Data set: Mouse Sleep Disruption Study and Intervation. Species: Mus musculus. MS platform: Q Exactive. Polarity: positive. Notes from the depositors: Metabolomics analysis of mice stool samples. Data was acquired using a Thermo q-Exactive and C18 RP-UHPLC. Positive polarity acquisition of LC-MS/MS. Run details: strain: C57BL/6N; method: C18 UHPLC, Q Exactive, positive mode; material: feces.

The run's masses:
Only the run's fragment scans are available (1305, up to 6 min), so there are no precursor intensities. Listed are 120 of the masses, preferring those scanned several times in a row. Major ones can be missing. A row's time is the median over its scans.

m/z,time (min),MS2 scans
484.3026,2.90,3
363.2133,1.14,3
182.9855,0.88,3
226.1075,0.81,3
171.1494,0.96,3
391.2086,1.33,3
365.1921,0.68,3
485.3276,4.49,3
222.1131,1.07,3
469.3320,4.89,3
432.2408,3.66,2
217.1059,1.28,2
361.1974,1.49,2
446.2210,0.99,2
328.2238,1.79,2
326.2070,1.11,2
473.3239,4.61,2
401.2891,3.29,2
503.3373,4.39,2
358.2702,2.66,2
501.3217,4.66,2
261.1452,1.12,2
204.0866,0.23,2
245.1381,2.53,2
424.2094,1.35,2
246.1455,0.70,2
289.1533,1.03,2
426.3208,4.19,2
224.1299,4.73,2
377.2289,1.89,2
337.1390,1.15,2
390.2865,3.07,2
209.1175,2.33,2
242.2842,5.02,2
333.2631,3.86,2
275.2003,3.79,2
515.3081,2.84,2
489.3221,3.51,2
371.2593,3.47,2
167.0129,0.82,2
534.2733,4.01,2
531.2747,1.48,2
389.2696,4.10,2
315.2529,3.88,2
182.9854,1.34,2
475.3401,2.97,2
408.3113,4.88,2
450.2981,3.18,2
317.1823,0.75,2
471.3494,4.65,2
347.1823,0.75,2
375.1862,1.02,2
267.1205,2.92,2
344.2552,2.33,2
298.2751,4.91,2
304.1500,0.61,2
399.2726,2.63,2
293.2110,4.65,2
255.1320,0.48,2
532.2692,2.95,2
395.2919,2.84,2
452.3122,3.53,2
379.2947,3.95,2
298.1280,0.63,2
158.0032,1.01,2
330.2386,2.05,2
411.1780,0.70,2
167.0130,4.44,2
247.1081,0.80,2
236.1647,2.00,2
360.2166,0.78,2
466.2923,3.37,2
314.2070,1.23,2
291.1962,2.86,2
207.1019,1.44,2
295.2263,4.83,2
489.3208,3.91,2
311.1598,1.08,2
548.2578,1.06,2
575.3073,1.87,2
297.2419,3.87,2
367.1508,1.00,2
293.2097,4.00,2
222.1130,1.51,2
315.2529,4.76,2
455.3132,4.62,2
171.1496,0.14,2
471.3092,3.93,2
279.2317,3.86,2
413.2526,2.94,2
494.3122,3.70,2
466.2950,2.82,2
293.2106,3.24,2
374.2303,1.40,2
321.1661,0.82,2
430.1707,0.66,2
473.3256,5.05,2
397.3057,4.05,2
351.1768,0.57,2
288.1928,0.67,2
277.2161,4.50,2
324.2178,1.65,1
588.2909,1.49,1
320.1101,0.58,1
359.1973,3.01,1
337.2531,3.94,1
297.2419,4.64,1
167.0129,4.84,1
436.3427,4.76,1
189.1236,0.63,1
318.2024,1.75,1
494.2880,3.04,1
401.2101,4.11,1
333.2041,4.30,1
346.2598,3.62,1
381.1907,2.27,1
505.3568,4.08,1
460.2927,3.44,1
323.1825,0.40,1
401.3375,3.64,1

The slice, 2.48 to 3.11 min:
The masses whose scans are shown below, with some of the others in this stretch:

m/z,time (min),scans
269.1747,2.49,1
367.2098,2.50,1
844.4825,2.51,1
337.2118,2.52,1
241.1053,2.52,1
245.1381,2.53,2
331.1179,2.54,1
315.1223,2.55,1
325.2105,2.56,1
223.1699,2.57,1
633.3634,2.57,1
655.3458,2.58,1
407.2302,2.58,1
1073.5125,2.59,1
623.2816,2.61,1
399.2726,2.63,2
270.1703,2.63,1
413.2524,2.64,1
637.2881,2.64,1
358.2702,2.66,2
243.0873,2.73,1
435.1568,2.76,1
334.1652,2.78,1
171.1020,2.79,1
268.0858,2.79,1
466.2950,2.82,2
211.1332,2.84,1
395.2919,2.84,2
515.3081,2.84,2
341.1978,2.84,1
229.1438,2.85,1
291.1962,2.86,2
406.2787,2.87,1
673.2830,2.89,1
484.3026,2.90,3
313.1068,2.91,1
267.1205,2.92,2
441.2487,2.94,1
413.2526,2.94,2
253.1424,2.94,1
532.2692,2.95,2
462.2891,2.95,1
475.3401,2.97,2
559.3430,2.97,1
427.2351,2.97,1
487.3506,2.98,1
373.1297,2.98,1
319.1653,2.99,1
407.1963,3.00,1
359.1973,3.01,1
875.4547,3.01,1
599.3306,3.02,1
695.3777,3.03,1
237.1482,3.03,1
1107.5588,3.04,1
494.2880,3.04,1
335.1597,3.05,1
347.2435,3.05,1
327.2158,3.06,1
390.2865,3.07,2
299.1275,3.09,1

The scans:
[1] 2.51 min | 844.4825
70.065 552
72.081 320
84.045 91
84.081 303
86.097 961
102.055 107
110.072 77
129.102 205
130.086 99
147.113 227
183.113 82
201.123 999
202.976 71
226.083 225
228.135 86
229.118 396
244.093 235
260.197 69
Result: Likely formula C37H65N9O13 ([M+H]+, ion C37H66N9O13+).
Peak formulas, by exact mass: 70.065 C4H8N+; 72.081 C4H10N+; 84.045 C4H6NO+; 84.081 C5H10N+; 86.097 C5H12N+; 102.055 C4H8NO2+; 110.072 C5H8N3+; 129.102 C6H13N2O+; 130.086 C6H12NO2+; 147.113 C6H15N2O2+; 183.113 C9H15N2O2+; 201.123 C9H17N2O3+; 228.135 C10H18N3O3+; 229.118 C10H17N2O4+; 260.197 C12H26N3O3+

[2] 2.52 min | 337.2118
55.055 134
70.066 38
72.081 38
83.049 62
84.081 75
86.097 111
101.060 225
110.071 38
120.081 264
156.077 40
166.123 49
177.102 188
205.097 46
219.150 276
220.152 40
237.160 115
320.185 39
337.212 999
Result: Ion formula probably C18H29N2O4+.
Peak formulas, by exact mass: 55.055 C4H7+; 70.066 C4H8N+; 72.081 C4H10N+; 83.049 C5H7O+; 84.081 C5H10N+; 86.097 C5H12N+; 101.060 C5H9O2+; 120.081 C8H10N+; 166.123 C10H16NO+; 177.102 C10H13N2O+; 205.097 C11H13N2O2+; 219.150 C13H19N2O+; 237.160 C13H21N2O2+; 320.185 C18H26NO4+; 337.212 C18H29N2O4+ precursor

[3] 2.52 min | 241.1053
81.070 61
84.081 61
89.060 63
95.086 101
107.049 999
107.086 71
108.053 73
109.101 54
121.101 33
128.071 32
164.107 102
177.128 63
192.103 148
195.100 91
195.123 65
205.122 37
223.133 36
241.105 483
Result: Likely formula C10H18O5 ([M+Na]+, ion C10H18NaO5+). This ion alone may not settle the call.
Peak formulas, by exact mass: 81.070 C6H9+; 89.060 C4H9O2+; 95.086 C7H11+; 107.049 C7H7O+; 107.086 C8H11+; 109.101 C8H13+; 195.100 C9H16NaO3+; 241.105 C10H18NaO5+ precursor

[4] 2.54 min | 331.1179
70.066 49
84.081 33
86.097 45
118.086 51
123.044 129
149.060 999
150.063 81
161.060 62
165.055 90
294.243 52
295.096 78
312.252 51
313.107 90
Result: Likely formula C18H18O6 ([M+H]+, ion C18H19O6+). Likely class: Furanoid lignans.
Possible structures for C18H18O6 [M+H]+ (probability): 3,4-bis[(3,4-dihydroxyphenyl)methyl]oxolan-2-one, O=C1OCC(Cc2ccc(O)c(O)c2)C1Cc1ccc(O)c(O)c1: 13%; O=C1OCC(Cc2cc(O)cc(O)c2)C1Cc1cc(O)cc(O)c1 (in silico): 6%; none of these: 81%
Peak formulas, by exact mass: 123.044 C7H7O2+; 149.060 C9H9O2+; 161.060 C10H9O2+; 165.055 C9H9O3+; 295.096 C18H15O4+; 313.107 C18H17O5+

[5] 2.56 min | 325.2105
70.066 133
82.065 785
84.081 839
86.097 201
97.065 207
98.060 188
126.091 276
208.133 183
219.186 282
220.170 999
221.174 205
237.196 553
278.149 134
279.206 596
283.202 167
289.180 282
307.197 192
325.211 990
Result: The ion is C17H29N2O4+. Likely class: Carboxylic acids and derivatives.
Peak formulas, by exact mass: 70.066 C4H8N+; 82.065 C5H8N+; 84.081 C5H10N+; 86.097 C5H12N+; 97.065 C6H9O+; 98.060 C5H8NO+; 126.091 C7H12NO+; 208.133 C12H18NO2+; 219.186 C14H23N2+; 220.170 C14H22NO+; 237.196 C14H25N2O+; 279.206 C16H27N2O2+; 283.202 C15H27N2O3+; 325.211 C17H29N2O4+ precursor

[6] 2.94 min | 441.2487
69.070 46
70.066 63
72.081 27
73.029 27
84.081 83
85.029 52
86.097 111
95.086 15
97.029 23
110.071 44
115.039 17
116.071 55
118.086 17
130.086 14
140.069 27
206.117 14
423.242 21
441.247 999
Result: Ion formula probably C24H33N4O4+. A better scan would help confirm this.
Peak formulas, by exact mass: 69.070 C5H9+; 70.066 C4H8N+; 72.081 C4H10N+; 73.029 C3H5O2+; 84.081 C5H10N+; 85.029 C4H5O2+; 86.097 C5H12N+; 95.086 C7H11+; 97.029 C5H5O2+; 110.071 C5H8N3+; 115.039 C5H7O3+; 116.071 C5H10NO2+; 118.086 C5H12NO2+; 130.086 C6H12NO2+; 140.069 C5H8N4O+•; 206.117 C12H16NO2+; 423.242 C24H31N4O3+; 441.247 C24H33N4O4+ precursor

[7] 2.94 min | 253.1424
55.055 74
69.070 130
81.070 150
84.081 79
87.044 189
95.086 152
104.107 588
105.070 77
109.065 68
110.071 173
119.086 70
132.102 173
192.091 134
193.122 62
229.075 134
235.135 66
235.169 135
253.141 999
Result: Neutral losses: C2H4O2 to 193.122. Fragments with one fitting formula: 119.086 C9H11+, 105.070 C8H9+, 104.107 C5H14NO+, 95.086 C7H11+, 87.044 C4H7O2+, 84.081 C5H10N+, 81.070 C6H9+, 69.070 C5H9+, 55.055 C4H7+. Possible markers: 104.107 (choline). Formula: undetermined. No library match.

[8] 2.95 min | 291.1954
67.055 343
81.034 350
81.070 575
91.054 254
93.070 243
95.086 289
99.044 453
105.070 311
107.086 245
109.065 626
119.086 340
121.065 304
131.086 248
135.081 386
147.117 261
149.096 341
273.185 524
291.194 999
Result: Neutral losses: H2O to 273.185. Fragments with one fitting formula: 147.117 C11H15+, 131.086 C10H11+, 119.086 C9H11+, 107.086 C8H11+, 105.070 C8H9+, 95.086 C7H11+, 93.070 C7H9+, 91.054 C7H7+, 81.070 C6H9+, 67.055 C5H7+. Possible markers: 91.054 (benzyl or tropylium). Formula: undetermined. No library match.

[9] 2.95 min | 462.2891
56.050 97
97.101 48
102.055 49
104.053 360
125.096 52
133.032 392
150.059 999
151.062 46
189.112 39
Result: Ion formula probably C23H44NO6S+.
Peak formulas, by exact mass: 56.050 C3H6N+; 97.101 C7H13+; 102.055 C4H8NO2+; 104.053 C4H10NS+; 125.096 C8H13O+; 133.032 C5H9O2S+; 150.059 C5H12NO2S+

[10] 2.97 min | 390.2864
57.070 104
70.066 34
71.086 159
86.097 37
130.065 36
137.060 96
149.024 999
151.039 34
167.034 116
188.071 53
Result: Ion formula probably C20H40NO6+. A better scan would help confirm this.
Peak formulas, by exact mass: 57.070 C4H9+; 71.086 C5H11+; 137.060 C8H9O2+; 149.024 C8H5O3+; 167.034 C8H7O4+

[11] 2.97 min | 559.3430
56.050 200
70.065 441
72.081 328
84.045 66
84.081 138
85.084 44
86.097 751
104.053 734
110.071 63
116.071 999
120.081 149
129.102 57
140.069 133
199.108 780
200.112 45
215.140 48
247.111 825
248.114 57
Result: Ion formula probably C25H47N6O8+. The call may need more than this one scan.
Peak formulas, by exact mass: 56.050 C3H6N+; 70.065 C4H8N+; 72.081 C4H10N+; 84.045 C4H6NO+; 84.081 C5H10N+; 86.097 C5H12N+; 110.071 C5H8N3+; 116.071 C5H10NO2+; 120.081 C8H10N+; 129.102 C6H13N2O+; 140.069 C5H8N4O+•; 199.108 C9H15N2O3+; 215.140 C10H19N2O3+; 247.111 C18H15O+

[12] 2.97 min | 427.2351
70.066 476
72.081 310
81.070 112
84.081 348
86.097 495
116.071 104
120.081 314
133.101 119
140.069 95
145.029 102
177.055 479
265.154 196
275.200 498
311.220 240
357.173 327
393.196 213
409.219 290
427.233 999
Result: Fragments with one fitting formula: 133.101 C10H13+, 120.081 C8H10N+, 116.071 C5H10NO2+, 86.097 C5H12N+, 84.081 C5H10N+, 81.070 C6H9+, 72.081 C4H10N+, 70.066 C4H8N+. Possible markers: 120.081 (phenylalanine immonium), 86.097 (leucine or isoleucine immonium), 84.081 (lysine or pipecolate immonium). Formula candidates: C23H31N4O4+ 0.08. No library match.

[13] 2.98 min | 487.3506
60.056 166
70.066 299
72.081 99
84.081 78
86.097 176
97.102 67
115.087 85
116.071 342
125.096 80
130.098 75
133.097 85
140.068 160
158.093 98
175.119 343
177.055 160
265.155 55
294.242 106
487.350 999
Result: Likely 1,3-diaminopropane-CA, CC(CCC(=O)NCCCN)C1CCC2C3C(O)CC4CC(O)CCC4(C)C3CC(O)C12C or a close isomer (C27H48N2O4, [M+Na]+). Likely class: Steroids and steroid derivatives. This ion alone may not settle the call.
Peak formulas, by exact mass: 70.066 C4H8N+; 72.081 C4H10N+; 84.081 C5H10N+; 86.097 C5H12N+; 97.102 C7H13+; 115.087 C5H11N2O+; 116.071 C5H10NO2+; 125.096 C8H13O+; 133.097 C5H13N2O2+; 140.068 C5H11NNaO2+; 177.055 C10H9O3+; 487.350 C27H48N2NaO4+ precursor

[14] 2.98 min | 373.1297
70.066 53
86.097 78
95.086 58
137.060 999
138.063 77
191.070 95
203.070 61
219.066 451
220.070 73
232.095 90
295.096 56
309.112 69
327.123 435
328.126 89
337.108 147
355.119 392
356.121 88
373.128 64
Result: Likely formula C20H20O7 ([M+H]+, ion C20H21O7+).
Peak formulas, by exact mass: 95.086 C7H11+; 137.060 C8H9O2+; 191.070 C11H11O3+; 203.070 C12H11O3+; 219.066 C12H11O4+; 295.096 C18H15O4+; 309.112 C19H17O4+; 327.123 C19H19O5+; 337.108 C20H17O5+; 355.119 C20H19O6+; 373.128 C20H21O7+ precursor

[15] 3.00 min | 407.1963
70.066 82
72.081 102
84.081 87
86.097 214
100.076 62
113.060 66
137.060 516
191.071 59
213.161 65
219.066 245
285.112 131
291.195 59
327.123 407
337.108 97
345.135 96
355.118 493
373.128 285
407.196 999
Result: Ion formula probably C22H28N2NaO4+. This ion alone may not settle the call.
Peak formulas, by exact mass: 70.066 C4H8N+; 72.081 C4H10N+; 84.081 C5H10N+; 86.097 C5H12N+; 100.076 C5H10NO+; 113.060 C6H9O2+; 137.060 C8H9O2+; 191.071 C11H11O3+; 219.066 C12H11O4+; 285.112 C17H17O4+; 407.196 C22H28N2NaO4+ precursor

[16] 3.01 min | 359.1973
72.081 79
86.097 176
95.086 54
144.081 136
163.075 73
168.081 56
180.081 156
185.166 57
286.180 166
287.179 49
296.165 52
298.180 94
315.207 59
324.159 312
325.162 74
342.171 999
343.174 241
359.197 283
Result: Likely formula C20H26N2O4 ([M+H]+, ion C20H27N2O4+).
Possible structures for C20H26N2O4 [M+H]+ (probability): O=C(O)CCCCCCCC1NC(C(=O)O)Cc2c1[nH]c1ccccc21 (in silico): 17%; none of these: 83%
Peak formulas, by exact mass: 72.081 C4H10N+; 86.097 C5H12N+; 95.086 C7H11+; 144.081 C10H10N+; 163.075 C10H11O2+; 168.081 C12H10N+; 180.081 C13H10N+; 185.166 C10H21N2O+; 286.180 C18H24NO2+; 296.165 C19H22NO2+; 298.180 C19H24NO2+; 315.207 C19H27N2O2+; 324.159 C20H22NO3+; 342.171 C20H24NO4+; 359.197 C20H27N2O4+ precursor

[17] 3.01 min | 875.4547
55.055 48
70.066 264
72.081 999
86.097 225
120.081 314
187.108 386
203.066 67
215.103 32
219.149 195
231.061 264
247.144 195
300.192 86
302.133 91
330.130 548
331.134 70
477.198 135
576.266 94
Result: Likely formula C41H62N8O13 ([M+H]+, ion C41H63N8O13+). Likely class: Polypeptides. A better scan would help confirm this.
Peak formulas, by exact mass: 55.055 C4H7+; 70.066 C4H8N+; 72.081 C4H10N+; 86.097 C5H12N+; 120.081 C8H10N+; 187.108 C8H15N2O3+; 203.066 C7H11N2O5+; 219.149 C13H19N2O+; 247.144 C14H19N2O2+

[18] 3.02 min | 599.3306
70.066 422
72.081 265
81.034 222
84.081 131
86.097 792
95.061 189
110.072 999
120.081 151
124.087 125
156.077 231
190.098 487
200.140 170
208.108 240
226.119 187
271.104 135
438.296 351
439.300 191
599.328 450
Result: Fragments with one fitting formula: 120.081 C8H10N+, 95.061 C5H7N2+, 86.097 C5H12N+, 84.081 C5H10N+, 72.081 C4H10N+, 70.066 C4H8N+. Possible markers: 120.081 (phenylalanine immonium), 86.097 (leucine or isoleucine immonium), 70.066 (proline immonium). Formula: undetermined. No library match.

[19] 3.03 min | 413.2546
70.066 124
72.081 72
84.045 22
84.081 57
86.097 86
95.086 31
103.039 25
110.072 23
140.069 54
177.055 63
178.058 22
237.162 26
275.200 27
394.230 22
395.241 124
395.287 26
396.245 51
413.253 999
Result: Ion formula probably C23H33N4O3+. This ion alone may not settle the call.
Peak formulas, by exact mass: 70.066 C4H8N+; 72.081 C4H10N+; 84.045 C4H6NO+; 84.081 C5H10N+; 86.097 C5H12N+; 95.086 C7H11+; 103.039 C4H7O3+; 110.072 C5H8N3+; 140.069 C5H8N4O+•; 177.055 C10H9O3+; 237.162 C13H21N2O2+; 275.200 C18H27O2+; 413.253 C23H33N4O3+ precursor

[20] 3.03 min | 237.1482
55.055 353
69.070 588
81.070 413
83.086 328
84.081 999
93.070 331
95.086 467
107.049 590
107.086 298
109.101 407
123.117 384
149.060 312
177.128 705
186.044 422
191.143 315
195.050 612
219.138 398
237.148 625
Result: Neutral losses: H2O to 219.138, CH2O2 to 191.143, C2H4O2 to 177.128. Fragments with one fitting formula: 123.117 C9H15+, 109.101 C8H13+, 107.086 C8H11+, 95.086 C7H11+, 93.070 C7H9+, 84.081 C5H10N+, 83.086 C6H11+, 81.070 C6H9+, 69.070 C5H9+, 55.055 C4H7+. Possible markers: 84.081 (lysine or pipecolate immonium). Formula: undetermined. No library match.

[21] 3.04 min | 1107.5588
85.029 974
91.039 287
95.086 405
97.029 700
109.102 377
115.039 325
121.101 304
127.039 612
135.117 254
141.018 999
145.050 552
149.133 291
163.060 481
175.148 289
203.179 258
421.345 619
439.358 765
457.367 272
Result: Fragments with one fitting formula: 149.133 C11H17+, 135.117 C10H15+, 121.101 C9H13+, 115.039 C5H7O3+, 109.102 C8H13+, 95.086 C7H11+, 91.039 C3H7O3+, 85.029 C4H5O2+. Formula: undetermined. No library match.

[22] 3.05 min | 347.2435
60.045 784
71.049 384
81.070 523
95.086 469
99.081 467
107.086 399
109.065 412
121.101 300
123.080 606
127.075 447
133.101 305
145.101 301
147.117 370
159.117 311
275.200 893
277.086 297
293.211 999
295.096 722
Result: A weak lead: FA 18:1;O4, C18H34O6, [M+H]+.
Peak formulas, by exact mass: 71.049 C4H7O+; 81.070 C6H9+; 95.086 C7H11+; 99.081 C6H11O+; 107.086 C8H11+; 109.065 C7H9O+; 121.101 C9H13+; 123.080 C8H11O+; 127.075 C7H11O2+; 133.101 C10H13+; 145.101 C11H13+; 147.117 C11H15+; 159.117 C12H15+; 275.200 C18H27O2+; 293.211 C18H29O3+

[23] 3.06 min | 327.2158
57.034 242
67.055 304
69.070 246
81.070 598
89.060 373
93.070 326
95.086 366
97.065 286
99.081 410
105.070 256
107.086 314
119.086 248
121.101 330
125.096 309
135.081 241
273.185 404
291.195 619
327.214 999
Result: Neutral losses: 2 H2O to 291.195, 3 H2O to 273.185. Fragments with one fitting formula: 121.101 C9H13+, 119.086 C9H11+, 107.086 C8H11+, 105.070 C8H9+, 95.086 C7H11+, 93.070 C7H9+, 89.060 C4H9O2+, 81.070 C6H9+, 69.070 C5H9+, 67.055 C5H7+, 57.034 C3H5O+. Possible markers: 89.060 (polyethylene glycol unit). Formula: undetermined. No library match.

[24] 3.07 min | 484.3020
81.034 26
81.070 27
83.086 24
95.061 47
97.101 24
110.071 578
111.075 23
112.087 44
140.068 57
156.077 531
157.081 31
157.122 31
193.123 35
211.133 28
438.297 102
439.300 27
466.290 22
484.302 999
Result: Likely formula C24H41N3O7 ([M+H]+, ion C24H42N3O7+). Likely class: Carboxylic acids and derivatives.
Possible structures for C24H41N3O7 [M+H]+ (probability): CC(CCCCCCCCCC(=O)NC(Cc1cnc[nH]1)C(=O)O)OC1OC(C)C(O)CC1O (in silico): 11%; none of these: 89%
Peak formulas, by exact mass: 81.034 C5H5O+; 81.070 C6H9+; 83.086 C6H11+; 95.061 C5H7N2+; 97.101 C7H13+; 110.071 C5H8N3+; 112.087 C5H10N3+; 156.077 C6H10N3O2+; 157.122 C9H17O2+; 193.123 C12H17O2+; 211.133 C12H19O3+; 438.297 C23H40N3O5+; 484.302 C24H42N3O7+ precursor

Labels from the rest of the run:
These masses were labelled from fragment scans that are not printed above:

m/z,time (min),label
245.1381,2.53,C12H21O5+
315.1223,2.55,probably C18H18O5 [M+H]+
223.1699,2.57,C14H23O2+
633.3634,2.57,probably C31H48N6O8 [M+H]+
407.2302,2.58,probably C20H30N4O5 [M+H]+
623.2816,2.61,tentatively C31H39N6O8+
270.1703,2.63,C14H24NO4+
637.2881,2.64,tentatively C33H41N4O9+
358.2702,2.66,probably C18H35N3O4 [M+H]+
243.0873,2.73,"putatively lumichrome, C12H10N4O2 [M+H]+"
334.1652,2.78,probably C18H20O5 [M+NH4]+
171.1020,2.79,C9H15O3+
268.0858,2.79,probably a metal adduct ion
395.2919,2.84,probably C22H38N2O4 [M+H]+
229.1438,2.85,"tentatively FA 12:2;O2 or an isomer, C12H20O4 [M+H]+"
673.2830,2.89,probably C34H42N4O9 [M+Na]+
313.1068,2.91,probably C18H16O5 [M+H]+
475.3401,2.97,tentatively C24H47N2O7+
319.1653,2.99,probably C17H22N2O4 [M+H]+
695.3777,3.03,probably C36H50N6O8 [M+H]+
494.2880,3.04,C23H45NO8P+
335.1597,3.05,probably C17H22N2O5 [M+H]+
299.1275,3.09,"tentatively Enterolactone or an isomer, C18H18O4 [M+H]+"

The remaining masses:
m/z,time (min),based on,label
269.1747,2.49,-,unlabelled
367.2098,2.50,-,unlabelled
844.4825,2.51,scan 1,probably C37H65N9O13 [M+H]+
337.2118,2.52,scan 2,tentatively C18H29N2O4+
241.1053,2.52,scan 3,probably C10H18O5 [M+Na]+
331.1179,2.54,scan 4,probably C18H18O6 [M+H]+
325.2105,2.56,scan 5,C17H29N2O4+
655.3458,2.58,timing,probably [M+Na]+ of the molecule that gives 633.3634 (C31H48N6O8)
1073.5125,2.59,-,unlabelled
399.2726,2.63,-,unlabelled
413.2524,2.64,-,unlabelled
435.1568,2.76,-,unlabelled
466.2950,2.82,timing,probably [M+H-H2O]+ of the molecule that gives 484.3026 (C24H41N3O7)
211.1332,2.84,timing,probably [M+H-H2O]+ of the molecule that gives 229.1438 (tentatively FA 12:2;O2 or an isomer)
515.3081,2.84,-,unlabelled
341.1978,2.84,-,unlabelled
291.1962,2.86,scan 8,unlabelled
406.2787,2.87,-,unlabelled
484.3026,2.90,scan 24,probably C24H41N3O7 [M+H]+
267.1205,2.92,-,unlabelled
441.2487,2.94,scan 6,tentatively C24H33N4O4+
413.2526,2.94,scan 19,tentatively C23H33N4O3+
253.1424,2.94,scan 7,unlabelled
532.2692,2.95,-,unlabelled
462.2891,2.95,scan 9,tentatively C23H44NO6S+
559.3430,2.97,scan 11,tentatively C25H47N6O8+
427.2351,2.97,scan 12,unlabelled
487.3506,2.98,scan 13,"likely 1,3-diaminopropane-CA or an isomer, C27H48N2O4 [M+Na]+"
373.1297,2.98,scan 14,probably C20H20O7 [M+H]+
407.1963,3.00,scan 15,tentatively C22H28N2NaO4+
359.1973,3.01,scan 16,probably C20H26N2O4 [M+H]+
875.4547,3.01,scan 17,probably C41H62N8O13 [M+H]+
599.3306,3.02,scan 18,unlabelled
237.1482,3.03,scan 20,unlabelled
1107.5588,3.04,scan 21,unlabelled
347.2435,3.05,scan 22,"tentatively FA 18:1;O4, C18H34O6 [M+H]+"
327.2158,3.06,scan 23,unlabelled
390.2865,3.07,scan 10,tentatively C20H40NO6+

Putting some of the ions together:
- At 2.57 min, 2 masses probably come from one molecule, C31H48N6O8: 633.3634 [M+H]+ and 655.3458 [M+Na]+.
- At 2.85 min, 2 masses probably come from one molecule, tentatively FA 12:2;O2 or an isomer (C12H20O4): 229.1438 [M+H]+ and 211.1332 [M+H-H2O]+.
- At 2.90 min, 2 masses probably come from one molecule, C24H41N3O7: 484.3026 [M+H]+ and 466.2950 [M+H-H2O]+.